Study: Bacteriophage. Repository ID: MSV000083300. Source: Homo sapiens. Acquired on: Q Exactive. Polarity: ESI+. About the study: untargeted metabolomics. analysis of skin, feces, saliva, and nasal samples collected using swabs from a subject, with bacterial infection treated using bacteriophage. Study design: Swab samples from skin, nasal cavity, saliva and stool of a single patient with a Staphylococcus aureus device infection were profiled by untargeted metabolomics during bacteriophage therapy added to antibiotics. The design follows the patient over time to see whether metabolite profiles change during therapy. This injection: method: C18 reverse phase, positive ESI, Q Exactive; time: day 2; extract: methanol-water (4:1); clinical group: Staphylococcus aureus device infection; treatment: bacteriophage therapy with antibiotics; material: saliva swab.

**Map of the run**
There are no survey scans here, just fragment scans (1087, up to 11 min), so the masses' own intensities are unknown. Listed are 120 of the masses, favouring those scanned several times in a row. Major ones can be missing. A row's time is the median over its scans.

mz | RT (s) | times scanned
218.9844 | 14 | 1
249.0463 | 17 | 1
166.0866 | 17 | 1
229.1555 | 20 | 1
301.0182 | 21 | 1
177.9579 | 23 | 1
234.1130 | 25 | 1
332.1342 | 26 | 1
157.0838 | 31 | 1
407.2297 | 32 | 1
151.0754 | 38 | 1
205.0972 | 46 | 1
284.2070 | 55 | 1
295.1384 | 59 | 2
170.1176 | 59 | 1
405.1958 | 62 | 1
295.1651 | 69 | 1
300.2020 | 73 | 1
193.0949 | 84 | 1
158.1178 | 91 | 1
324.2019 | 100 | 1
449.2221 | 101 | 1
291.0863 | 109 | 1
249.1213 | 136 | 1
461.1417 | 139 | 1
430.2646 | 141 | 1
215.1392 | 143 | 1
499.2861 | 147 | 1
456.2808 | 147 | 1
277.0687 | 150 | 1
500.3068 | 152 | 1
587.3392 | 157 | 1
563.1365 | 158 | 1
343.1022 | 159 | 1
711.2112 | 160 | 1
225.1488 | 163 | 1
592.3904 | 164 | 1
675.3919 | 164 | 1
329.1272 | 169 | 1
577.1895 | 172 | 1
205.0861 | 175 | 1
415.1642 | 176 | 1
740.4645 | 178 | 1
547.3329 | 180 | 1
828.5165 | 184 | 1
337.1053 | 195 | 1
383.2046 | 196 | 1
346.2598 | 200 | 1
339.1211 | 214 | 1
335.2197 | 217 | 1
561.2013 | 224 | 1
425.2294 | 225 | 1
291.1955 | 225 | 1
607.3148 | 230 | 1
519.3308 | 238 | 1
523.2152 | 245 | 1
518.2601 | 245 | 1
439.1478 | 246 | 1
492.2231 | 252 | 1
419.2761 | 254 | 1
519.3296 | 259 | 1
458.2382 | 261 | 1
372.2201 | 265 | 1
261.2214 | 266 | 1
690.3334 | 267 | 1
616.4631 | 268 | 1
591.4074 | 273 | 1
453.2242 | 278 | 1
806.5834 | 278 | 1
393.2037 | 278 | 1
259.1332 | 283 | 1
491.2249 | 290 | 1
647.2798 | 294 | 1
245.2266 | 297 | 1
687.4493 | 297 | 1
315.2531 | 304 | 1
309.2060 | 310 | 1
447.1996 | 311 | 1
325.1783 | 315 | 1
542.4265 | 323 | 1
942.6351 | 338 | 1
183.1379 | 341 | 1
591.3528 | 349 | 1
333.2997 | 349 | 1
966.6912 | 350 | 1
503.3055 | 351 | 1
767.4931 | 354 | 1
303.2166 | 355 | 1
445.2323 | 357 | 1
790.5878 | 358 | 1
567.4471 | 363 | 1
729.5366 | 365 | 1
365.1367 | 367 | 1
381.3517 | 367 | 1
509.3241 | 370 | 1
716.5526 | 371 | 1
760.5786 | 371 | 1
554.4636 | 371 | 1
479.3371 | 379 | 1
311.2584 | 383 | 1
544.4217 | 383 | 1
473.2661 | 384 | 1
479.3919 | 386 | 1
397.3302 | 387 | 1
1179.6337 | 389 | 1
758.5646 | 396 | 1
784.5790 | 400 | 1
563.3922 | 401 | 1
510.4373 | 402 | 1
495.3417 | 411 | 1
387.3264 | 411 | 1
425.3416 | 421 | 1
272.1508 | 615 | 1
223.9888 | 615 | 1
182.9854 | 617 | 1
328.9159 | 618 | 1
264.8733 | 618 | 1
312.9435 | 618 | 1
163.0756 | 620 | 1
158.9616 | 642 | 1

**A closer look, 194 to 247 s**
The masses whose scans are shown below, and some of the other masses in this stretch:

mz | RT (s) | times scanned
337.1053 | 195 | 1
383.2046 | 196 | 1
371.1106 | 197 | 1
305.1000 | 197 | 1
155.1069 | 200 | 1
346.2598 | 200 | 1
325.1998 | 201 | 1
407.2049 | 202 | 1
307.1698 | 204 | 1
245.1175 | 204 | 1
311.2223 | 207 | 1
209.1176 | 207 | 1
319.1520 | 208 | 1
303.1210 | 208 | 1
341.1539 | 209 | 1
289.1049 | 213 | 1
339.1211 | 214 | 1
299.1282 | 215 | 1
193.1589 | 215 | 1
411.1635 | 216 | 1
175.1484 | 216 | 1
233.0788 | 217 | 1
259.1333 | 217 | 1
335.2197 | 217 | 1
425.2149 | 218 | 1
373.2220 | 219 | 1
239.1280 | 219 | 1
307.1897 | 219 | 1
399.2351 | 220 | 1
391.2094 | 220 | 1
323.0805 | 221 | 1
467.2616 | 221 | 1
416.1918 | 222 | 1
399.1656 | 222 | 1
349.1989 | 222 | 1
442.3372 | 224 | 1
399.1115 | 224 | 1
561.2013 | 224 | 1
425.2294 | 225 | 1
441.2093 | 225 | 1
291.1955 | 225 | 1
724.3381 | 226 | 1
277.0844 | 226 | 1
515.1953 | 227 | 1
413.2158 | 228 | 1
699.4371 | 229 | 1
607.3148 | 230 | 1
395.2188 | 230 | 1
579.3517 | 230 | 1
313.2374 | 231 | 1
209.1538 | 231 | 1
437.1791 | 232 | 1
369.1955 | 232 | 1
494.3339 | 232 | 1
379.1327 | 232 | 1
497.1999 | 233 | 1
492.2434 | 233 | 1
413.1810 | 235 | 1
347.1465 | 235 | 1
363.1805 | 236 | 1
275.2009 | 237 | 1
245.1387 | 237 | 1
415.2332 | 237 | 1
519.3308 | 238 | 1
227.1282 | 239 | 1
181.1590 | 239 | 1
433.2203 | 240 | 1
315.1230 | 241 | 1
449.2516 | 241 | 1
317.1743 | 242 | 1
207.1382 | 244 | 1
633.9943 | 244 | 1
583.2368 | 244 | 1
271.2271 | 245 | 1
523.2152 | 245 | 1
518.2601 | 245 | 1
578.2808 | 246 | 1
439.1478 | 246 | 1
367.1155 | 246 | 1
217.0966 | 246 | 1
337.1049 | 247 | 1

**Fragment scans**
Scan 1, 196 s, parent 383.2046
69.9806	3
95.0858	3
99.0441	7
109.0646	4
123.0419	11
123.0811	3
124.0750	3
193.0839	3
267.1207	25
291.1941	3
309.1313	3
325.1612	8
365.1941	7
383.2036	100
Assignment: Mass differences fit H2O to 365.1941. Best ion formula, uncertain: C18H32NaO7+. (p = 0.65)

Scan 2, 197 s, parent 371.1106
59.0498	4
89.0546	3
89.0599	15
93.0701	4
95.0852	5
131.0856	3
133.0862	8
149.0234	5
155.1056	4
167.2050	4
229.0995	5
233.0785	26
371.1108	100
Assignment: Best ion formula, uncertain: C18H20NaO7+. (p = 0.72)

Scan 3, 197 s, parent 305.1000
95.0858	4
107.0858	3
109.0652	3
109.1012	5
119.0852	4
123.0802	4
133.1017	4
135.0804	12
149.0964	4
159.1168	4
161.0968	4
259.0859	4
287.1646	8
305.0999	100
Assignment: Fragments with one fitting formula: 135.0804 C9H11O+, 133.1017 C10H13+, 123.0802 C8H11O+, 119.0852 C9H11+, 109.1012 C8H13+.

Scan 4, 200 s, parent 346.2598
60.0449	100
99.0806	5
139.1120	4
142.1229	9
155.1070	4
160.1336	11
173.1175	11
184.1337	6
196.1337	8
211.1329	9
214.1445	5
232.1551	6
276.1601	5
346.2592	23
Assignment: Best ion formula, uncertain: C18H36NO5+. This scan alone may not settle the call. (p = 0.65)

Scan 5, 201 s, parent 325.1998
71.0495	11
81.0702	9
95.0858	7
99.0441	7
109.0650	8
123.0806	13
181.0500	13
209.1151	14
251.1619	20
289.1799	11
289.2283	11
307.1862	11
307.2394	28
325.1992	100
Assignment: Mass differences fit 2 H2O to 289.1799. Fragments with one fitting formula: 123.0806 C8H11O+, 109.0650 C7H9O+, 95.0858 C7H11+, 81.0702 C6H9+, 71.0495 C4H7O+.

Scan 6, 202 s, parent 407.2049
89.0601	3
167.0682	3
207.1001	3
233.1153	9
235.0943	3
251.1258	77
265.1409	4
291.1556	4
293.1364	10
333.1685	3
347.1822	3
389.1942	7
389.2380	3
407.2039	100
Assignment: Best ion formula, uncertain: C20H32NaO7+. This scan alone may not settle the call. (p = 0.70)

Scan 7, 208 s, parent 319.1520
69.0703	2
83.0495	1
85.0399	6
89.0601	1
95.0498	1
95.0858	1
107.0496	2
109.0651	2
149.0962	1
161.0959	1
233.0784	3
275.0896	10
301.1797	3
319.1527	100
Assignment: Best ion formula, uncertain: C16H24NaO5+. (p = 0.65).
Ranked candidates for C16H24O5 [M+Na]+: COC(=O)C1CCC2C(C)C3(CCC2(C)C1=O)OCCO3: 0.08 | Talaperoxide A, CC(=O)OC1CCC23CC1OOC2(C)C(=O)CCC3(C)C: 0.05 | none of these: 0.87

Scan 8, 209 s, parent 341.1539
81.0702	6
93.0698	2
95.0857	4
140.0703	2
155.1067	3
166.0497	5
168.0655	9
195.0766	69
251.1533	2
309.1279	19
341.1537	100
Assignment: Mass differences fit CH4O to 309.1279. Fragments with one fitting formula: 168.0655 C8H10NO3+, 95.0857 C7H11+, 81.0702 C6H9+.

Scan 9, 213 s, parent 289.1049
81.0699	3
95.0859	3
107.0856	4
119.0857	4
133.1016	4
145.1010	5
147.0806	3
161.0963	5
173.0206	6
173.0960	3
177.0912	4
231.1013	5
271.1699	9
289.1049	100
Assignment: Ion C14H18NaO5+, likely [M+Na]+ of C14H18O5; structure open. (p = 0.73)

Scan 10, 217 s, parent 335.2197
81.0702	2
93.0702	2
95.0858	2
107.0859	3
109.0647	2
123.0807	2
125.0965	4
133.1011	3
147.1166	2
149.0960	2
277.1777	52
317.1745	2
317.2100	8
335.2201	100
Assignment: Mass differences fit H2O to 317.2100. Ion C18H32NaO4+, likely [M+Na]+ of C18H32O4; structure open. This scan alone may not settle the call. (p = 0.90)

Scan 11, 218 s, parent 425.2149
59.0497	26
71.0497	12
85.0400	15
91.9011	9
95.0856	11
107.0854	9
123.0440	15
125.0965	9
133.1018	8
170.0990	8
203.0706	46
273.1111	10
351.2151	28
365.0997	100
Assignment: Mass differences fit C2H2O3 to 351.2151. Fragments with one fitting formula: 123.0440 C7H7O2+, 95.0856 C7H11+, 85.0400 C3H5N2O+, 71.0497 C4H7O+, 59.0497 C3H7O+.

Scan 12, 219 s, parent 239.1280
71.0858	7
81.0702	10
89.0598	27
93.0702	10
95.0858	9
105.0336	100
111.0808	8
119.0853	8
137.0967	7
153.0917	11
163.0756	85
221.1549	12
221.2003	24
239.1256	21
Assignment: Mass differences fit C6H10O4 to 93.0702. Ion C13H19O4+, likely [M+H]+ of C13H18O4; structure open. (p = 0.76) Likely class: Benzene and substituted derivatives.

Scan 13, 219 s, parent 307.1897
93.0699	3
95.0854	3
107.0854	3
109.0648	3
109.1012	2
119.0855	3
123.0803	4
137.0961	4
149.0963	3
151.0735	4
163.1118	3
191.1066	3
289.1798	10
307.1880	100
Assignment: Mass differences fit H2O to 289.1798. Fragments with one fitting formula: 137.0961 C9H13O+, 123.0803 C8H11O+, 107.0854 C8H11+, 95.0854 C7H11+, 93.0699 C7H9+. Formula candidates: C18H27O4+ 0.90. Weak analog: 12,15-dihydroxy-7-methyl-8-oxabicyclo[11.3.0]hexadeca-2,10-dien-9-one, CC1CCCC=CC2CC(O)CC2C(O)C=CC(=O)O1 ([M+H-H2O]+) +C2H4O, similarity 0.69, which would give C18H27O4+.

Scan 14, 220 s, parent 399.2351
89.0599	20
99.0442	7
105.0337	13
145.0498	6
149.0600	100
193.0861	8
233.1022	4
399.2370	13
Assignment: Ion C19H36NaO7+, likely [M+Na]+ of C19H36O7; structure open. This scan alone may not settle the call. (p = 0.81)

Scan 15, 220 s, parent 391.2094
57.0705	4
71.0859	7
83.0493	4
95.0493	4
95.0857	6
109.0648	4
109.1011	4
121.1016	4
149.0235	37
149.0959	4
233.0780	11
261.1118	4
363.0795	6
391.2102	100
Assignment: Ion C20H32NaO6+, likely [M+Na]+ of C20H32O6; structure open. (p = 0.82)

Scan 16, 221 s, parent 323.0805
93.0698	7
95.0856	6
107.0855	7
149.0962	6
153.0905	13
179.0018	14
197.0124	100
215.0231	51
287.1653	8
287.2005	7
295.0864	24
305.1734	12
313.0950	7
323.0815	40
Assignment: Likely metal adduct ion. This scan alone may not settle the call. (p = 0.69)

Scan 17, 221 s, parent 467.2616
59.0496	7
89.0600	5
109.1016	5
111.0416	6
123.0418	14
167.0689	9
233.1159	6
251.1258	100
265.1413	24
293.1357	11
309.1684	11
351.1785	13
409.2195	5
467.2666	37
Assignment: Best ion formula, uncertain: C23H40NaO8+. (p = 0.70)

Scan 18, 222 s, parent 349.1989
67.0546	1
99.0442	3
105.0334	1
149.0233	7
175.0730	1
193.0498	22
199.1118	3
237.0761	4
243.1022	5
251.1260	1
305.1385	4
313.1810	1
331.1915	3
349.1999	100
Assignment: Best ion formula, uncertain: C18H30NaO5+.

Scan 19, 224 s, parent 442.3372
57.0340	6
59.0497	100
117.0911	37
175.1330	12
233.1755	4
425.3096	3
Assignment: [M+NH4]+ of C21H44O8, probably PPG (7), CC(O)COC(C)COC(C)COC(C)COC(C)COC(C)COC(C)CO. (p = 0.86). Likely class: Organooxygen compounds.
Ranked candidates for C21H44O8 [M+NH4]+: PPG (7), CC(O)COC(C)COC(C)COC(C)COC(C)COC(C)COC(C)CO: 0.86 | CC(O)COCC(C)OCC(C)OCC(C)OCC(C)OCC(C)OCC(C)O: 0.03 | none of these: 0.11

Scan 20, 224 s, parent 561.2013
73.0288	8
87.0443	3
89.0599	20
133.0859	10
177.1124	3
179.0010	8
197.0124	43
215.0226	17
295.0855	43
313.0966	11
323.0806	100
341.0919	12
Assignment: Fragments with one fitting formula: 133.0859 C6H13O3+, 89.0599 C4H9O2+, 73.0288 C3H5O2+. Often a marker: 89.0599 (polyethylene glycol unit); isomers are possible.

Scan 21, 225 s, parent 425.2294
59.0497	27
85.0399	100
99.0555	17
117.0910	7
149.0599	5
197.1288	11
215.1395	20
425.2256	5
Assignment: Fragments with one fitting formula: 117.0910 C6H13O2+, 99.0555 C4H7N2O+, 85.0399 C3H5N2O+, 59.0497 C3H7O+. Formula candidates: C21H33N2O7+ 0.19.

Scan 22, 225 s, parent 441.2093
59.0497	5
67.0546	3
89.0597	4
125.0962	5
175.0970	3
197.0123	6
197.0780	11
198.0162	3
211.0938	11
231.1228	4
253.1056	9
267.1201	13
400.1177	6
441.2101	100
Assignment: Ion C20H34NaO9+, likely [M+Na]+ of C20H34O9; structure open. This scan alone may not settle the call. (p = 0.91)

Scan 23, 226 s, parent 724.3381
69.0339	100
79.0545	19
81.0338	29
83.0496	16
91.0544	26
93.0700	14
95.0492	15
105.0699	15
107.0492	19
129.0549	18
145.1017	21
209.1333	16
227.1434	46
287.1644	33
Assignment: Best ion formula, uncertain: C32H54NO17+. (p = 0.56)

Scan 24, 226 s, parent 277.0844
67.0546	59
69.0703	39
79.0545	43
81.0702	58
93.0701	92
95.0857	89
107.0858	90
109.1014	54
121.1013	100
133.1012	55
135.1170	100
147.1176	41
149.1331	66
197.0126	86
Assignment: Fragments with one fitting formula: 135.1170 C10H15+, 121.1013 C9H13+, 107.0858 C8H11+, 95.0857 C7H11+, 93.0701 C7H9+.

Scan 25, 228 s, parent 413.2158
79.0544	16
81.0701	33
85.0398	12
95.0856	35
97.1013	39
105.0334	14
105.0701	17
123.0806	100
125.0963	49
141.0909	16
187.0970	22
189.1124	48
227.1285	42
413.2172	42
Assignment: Fragments with one fitting formula: 125.0963 C8H13O+, 123.0806 C8H11O+, 97.1013 C7H13+, 95.0856 C7H11+, 81.0701 C6H9+. Formula candidates: C21H33O8+ 0.18.

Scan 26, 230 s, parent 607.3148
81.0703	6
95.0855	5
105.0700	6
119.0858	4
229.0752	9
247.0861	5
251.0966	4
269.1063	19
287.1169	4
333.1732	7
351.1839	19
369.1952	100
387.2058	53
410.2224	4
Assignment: Ion C33H43N4O7+, likely [M+H]+ of C33H42N4O7; structure open. This scan alone may not settle the call. (p = 0.80)

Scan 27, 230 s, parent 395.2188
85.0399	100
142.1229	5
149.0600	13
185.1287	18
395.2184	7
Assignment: Fragments with one fitting formula: 142.1229 C8H16NO+, 85.0399 C3H5N2O+. Formula candidates: C20H31N2O6+ 0.22; C21H27N6O2+ 0.09.

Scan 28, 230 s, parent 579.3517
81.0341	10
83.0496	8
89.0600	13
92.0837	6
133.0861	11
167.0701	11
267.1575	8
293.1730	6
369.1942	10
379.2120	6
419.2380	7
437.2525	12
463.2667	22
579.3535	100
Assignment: Fragments with one fitting formula: 133.0861 C6H13O3+, 89.0600 C4H9O2+, 83.0496 C5H7O+, 81.0341 C5H5O+. Often a marker: 133.0861 (polyethylene glycol unit), 89.0600 (polyethylene glycol unit); isomers are possible.

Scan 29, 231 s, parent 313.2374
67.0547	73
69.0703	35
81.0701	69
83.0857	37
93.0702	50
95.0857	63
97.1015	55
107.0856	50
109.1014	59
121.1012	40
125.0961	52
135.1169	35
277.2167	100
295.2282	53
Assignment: Mass differences fit H2O to 295.2282, 2 H2O to 277.2167. Ion C18H33O4+, likely [M+H]+ of C18H32O4; structure open. (p = 0.78)

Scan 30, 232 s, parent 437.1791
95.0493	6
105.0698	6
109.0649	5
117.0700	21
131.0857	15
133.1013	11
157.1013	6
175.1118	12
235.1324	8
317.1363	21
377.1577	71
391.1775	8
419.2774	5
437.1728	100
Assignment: Mass differences fit C2H4O2 to 377.1577. Fragments with one fitting formula: 133.1013 C10H13+, 131.0857 C10H11+, 117.0700 C9H9+, 105.0698 C8H9+, 95.0493 C6H7O+.

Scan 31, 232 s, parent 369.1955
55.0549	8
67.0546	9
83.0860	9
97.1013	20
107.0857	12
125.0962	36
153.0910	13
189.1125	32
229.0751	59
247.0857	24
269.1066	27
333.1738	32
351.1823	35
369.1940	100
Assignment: Mass differences fit 2 H2O to 333.1738. Fragments with one fitting formula: 125.0962 C8H13O+, 107.0857 C8H11+, 97.1013 C7H13+, 83.0860 C6H11+, 67.0546 C5H7+.

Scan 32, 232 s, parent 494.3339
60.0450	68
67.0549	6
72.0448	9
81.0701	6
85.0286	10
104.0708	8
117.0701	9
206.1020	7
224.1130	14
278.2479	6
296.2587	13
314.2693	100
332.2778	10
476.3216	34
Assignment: Ion C24H48NO9+, likely [M+H]+ of C24H47NO9; structure open. (p = 0.72)

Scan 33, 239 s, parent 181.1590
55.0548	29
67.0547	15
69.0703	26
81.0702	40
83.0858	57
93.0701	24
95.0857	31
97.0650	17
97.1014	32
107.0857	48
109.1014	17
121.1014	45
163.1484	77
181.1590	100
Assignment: Composition C12H21O+; not identified further. (p = 1.00)

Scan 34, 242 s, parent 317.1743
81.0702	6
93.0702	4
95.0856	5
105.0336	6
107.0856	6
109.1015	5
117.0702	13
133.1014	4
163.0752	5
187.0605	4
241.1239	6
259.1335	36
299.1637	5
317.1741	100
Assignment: Mass differences fit H2O to 299.1637. Fragments with one fitting formula: 117.0702 C9H9+, 109.1015 C8H13+, 107.0856 C8H11+, 95.0856 C7H11+, 81.0702 C6H9+. Formula candidates: C19H25O4+ 0.89. If right, neutral C19H24O4, [M+H]+.

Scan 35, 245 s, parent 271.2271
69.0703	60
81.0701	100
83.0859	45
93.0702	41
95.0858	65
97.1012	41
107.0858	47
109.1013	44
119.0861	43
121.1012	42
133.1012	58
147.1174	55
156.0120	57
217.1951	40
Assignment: Ion C16H31O3+, likely [M+H]+ of C16H30O3; structure open. (p = 0.82)

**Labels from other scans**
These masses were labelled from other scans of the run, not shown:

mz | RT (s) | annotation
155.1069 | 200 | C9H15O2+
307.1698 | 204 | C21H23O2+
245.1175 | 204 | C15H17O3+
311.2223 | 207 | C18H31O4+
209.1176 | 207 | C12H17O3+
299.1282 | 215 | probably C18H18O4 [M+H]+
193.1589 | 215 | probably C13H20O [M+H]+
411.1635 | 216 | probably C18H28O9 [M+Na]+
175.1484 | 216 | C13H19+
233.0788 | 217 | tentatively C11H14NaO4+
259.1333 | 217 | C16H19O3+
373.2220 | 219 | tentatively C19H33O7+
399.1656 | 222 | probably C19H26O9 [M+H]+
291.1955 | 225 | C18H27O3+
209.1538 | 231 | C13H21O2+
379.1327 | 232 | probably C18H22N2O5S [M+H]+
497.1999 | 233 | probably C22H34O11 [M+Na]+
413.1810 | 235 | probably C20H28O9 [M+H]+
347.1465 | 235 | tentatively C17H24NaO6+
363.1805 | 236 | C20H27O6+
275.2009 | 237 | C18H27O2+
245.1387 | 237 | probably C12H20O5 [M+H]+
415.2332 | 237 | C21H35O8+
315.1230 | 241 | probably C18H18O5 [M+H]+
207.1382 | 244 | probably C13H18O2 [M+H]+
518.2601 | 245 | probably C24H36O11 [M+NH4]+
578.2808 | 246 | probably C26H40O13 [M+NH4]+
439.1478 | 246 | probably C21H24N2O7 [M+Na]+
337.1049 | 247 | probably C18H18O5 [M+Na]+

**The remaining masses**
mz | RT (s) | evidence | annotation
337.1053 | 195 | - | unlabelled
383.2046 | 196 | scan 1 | tentatively C18H32NaO7+
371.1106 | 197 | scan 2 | tentatively C18H20NaO7+
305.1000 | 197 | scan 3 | unlabelled
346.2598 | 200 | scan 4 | tentatively C18H36NO5+
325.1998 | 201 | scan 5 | unlabelled
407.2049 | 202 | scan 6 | tentatively C20H32NaO7+
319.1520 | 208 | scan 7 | tentatively C16H24NaO5+
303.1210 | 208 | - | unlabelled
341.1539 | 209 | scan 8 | unlabelled
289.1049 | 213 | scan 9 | probably C14H18O5 [M+Na]+
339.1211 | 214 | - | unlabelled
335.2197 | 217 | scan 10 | probably C18H32O4 [M+Na]+
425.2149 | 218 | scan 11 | unlabelled
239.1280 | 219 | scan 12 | probably C13H18O4 [M+H]+
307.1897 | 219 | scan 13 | unlabelled
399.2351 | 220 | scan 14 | probably C19H36O7 [M+Na]+
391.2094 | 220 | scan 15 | probably C20H32O6 [M+Na]+
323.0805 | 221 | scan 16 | probably a metal adduct ion
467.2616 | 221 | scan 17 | tentatively C23H40NaO8+
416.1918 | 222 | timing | probably [M+NH4]+ of the molecule that gives 399.1656 (C19H26O9)
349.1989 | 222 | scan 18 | tentatively C18H30NaO5+
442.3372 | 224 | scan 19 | likely PPG (7), C21H44O8 [M+NH4]+, usually a lab contaminant
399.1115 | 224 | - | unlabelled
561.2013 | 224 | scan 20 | unlabelled
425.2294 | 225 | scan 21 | unlabelled
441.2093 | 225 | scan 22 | probably C20H34O9 [M+Na]+
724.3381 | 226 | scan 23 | tentatively C32H54NO17+
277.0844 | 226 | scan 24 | unlabelled
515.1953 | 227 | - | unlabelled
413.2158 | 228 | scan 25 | unlabelled
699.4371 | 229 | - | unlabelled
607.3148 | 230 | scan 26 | probably C33H42N4O7 [M+H]+
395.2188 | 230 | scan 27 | unlabelled
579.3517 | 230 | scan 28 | unlabelled
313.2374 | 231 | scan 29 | probably C18H32O4 [M+H]+
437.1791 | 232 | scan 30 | unlabelled
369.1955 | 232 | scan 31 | unlabelled
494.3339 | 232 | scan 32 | probably C24H47NO9 [M+H]+
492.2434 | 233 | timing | probably [M+NH4]+ of the molecule that gives 497.1999 (C22H34O11)
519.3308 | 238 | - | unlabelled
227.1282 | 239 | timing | probably [M+H-H2O]+ of the molecule that gives 245.1387 (C12H20O5)
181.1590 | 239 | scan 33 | C12H21O+
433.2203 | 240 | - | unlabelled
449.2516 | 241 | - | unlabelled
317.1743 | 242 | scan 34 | unlabelled
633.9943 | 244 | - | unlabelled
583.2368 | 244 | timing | probably [M+Na]+ of the molecule that gives 578.2808 (C26H40O13)
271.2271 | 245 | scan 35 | probably C16H30O3 [M+H]+
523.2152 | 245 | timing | probably [M+Na]+ of the molecule that gives 518.2601 (C24H36O11)
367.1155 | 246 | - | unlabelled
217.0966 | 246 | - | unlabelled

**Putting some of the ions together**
- At 222 s, 2 masses probably come from one molecule, C19H26O9: 399.1656 [M+H]+ and 416.1918 [M+NH4]+.
- At 233 s, 2 masses probably come from one molecule, C22H34O11: 497.1999 [M+Na]+ and 492.2434 [M+NH4]+.
- At 237 s, 2 masses probably come from one molecule, C12H20O5: 245.1387 [M+H]+ and 227.1282 [M+H-H2O]+.
- At 245 s, 2 masses probably come from one molecule, C24H36O11: 518.2601 [M+NH4]+ and 523.2152 [M+Na]+.
- At 246 s, 2 masses probably come from one molecule, C26H40O13: 578.2808 [M+NH4]+ and 583.2368 [M+Na]+.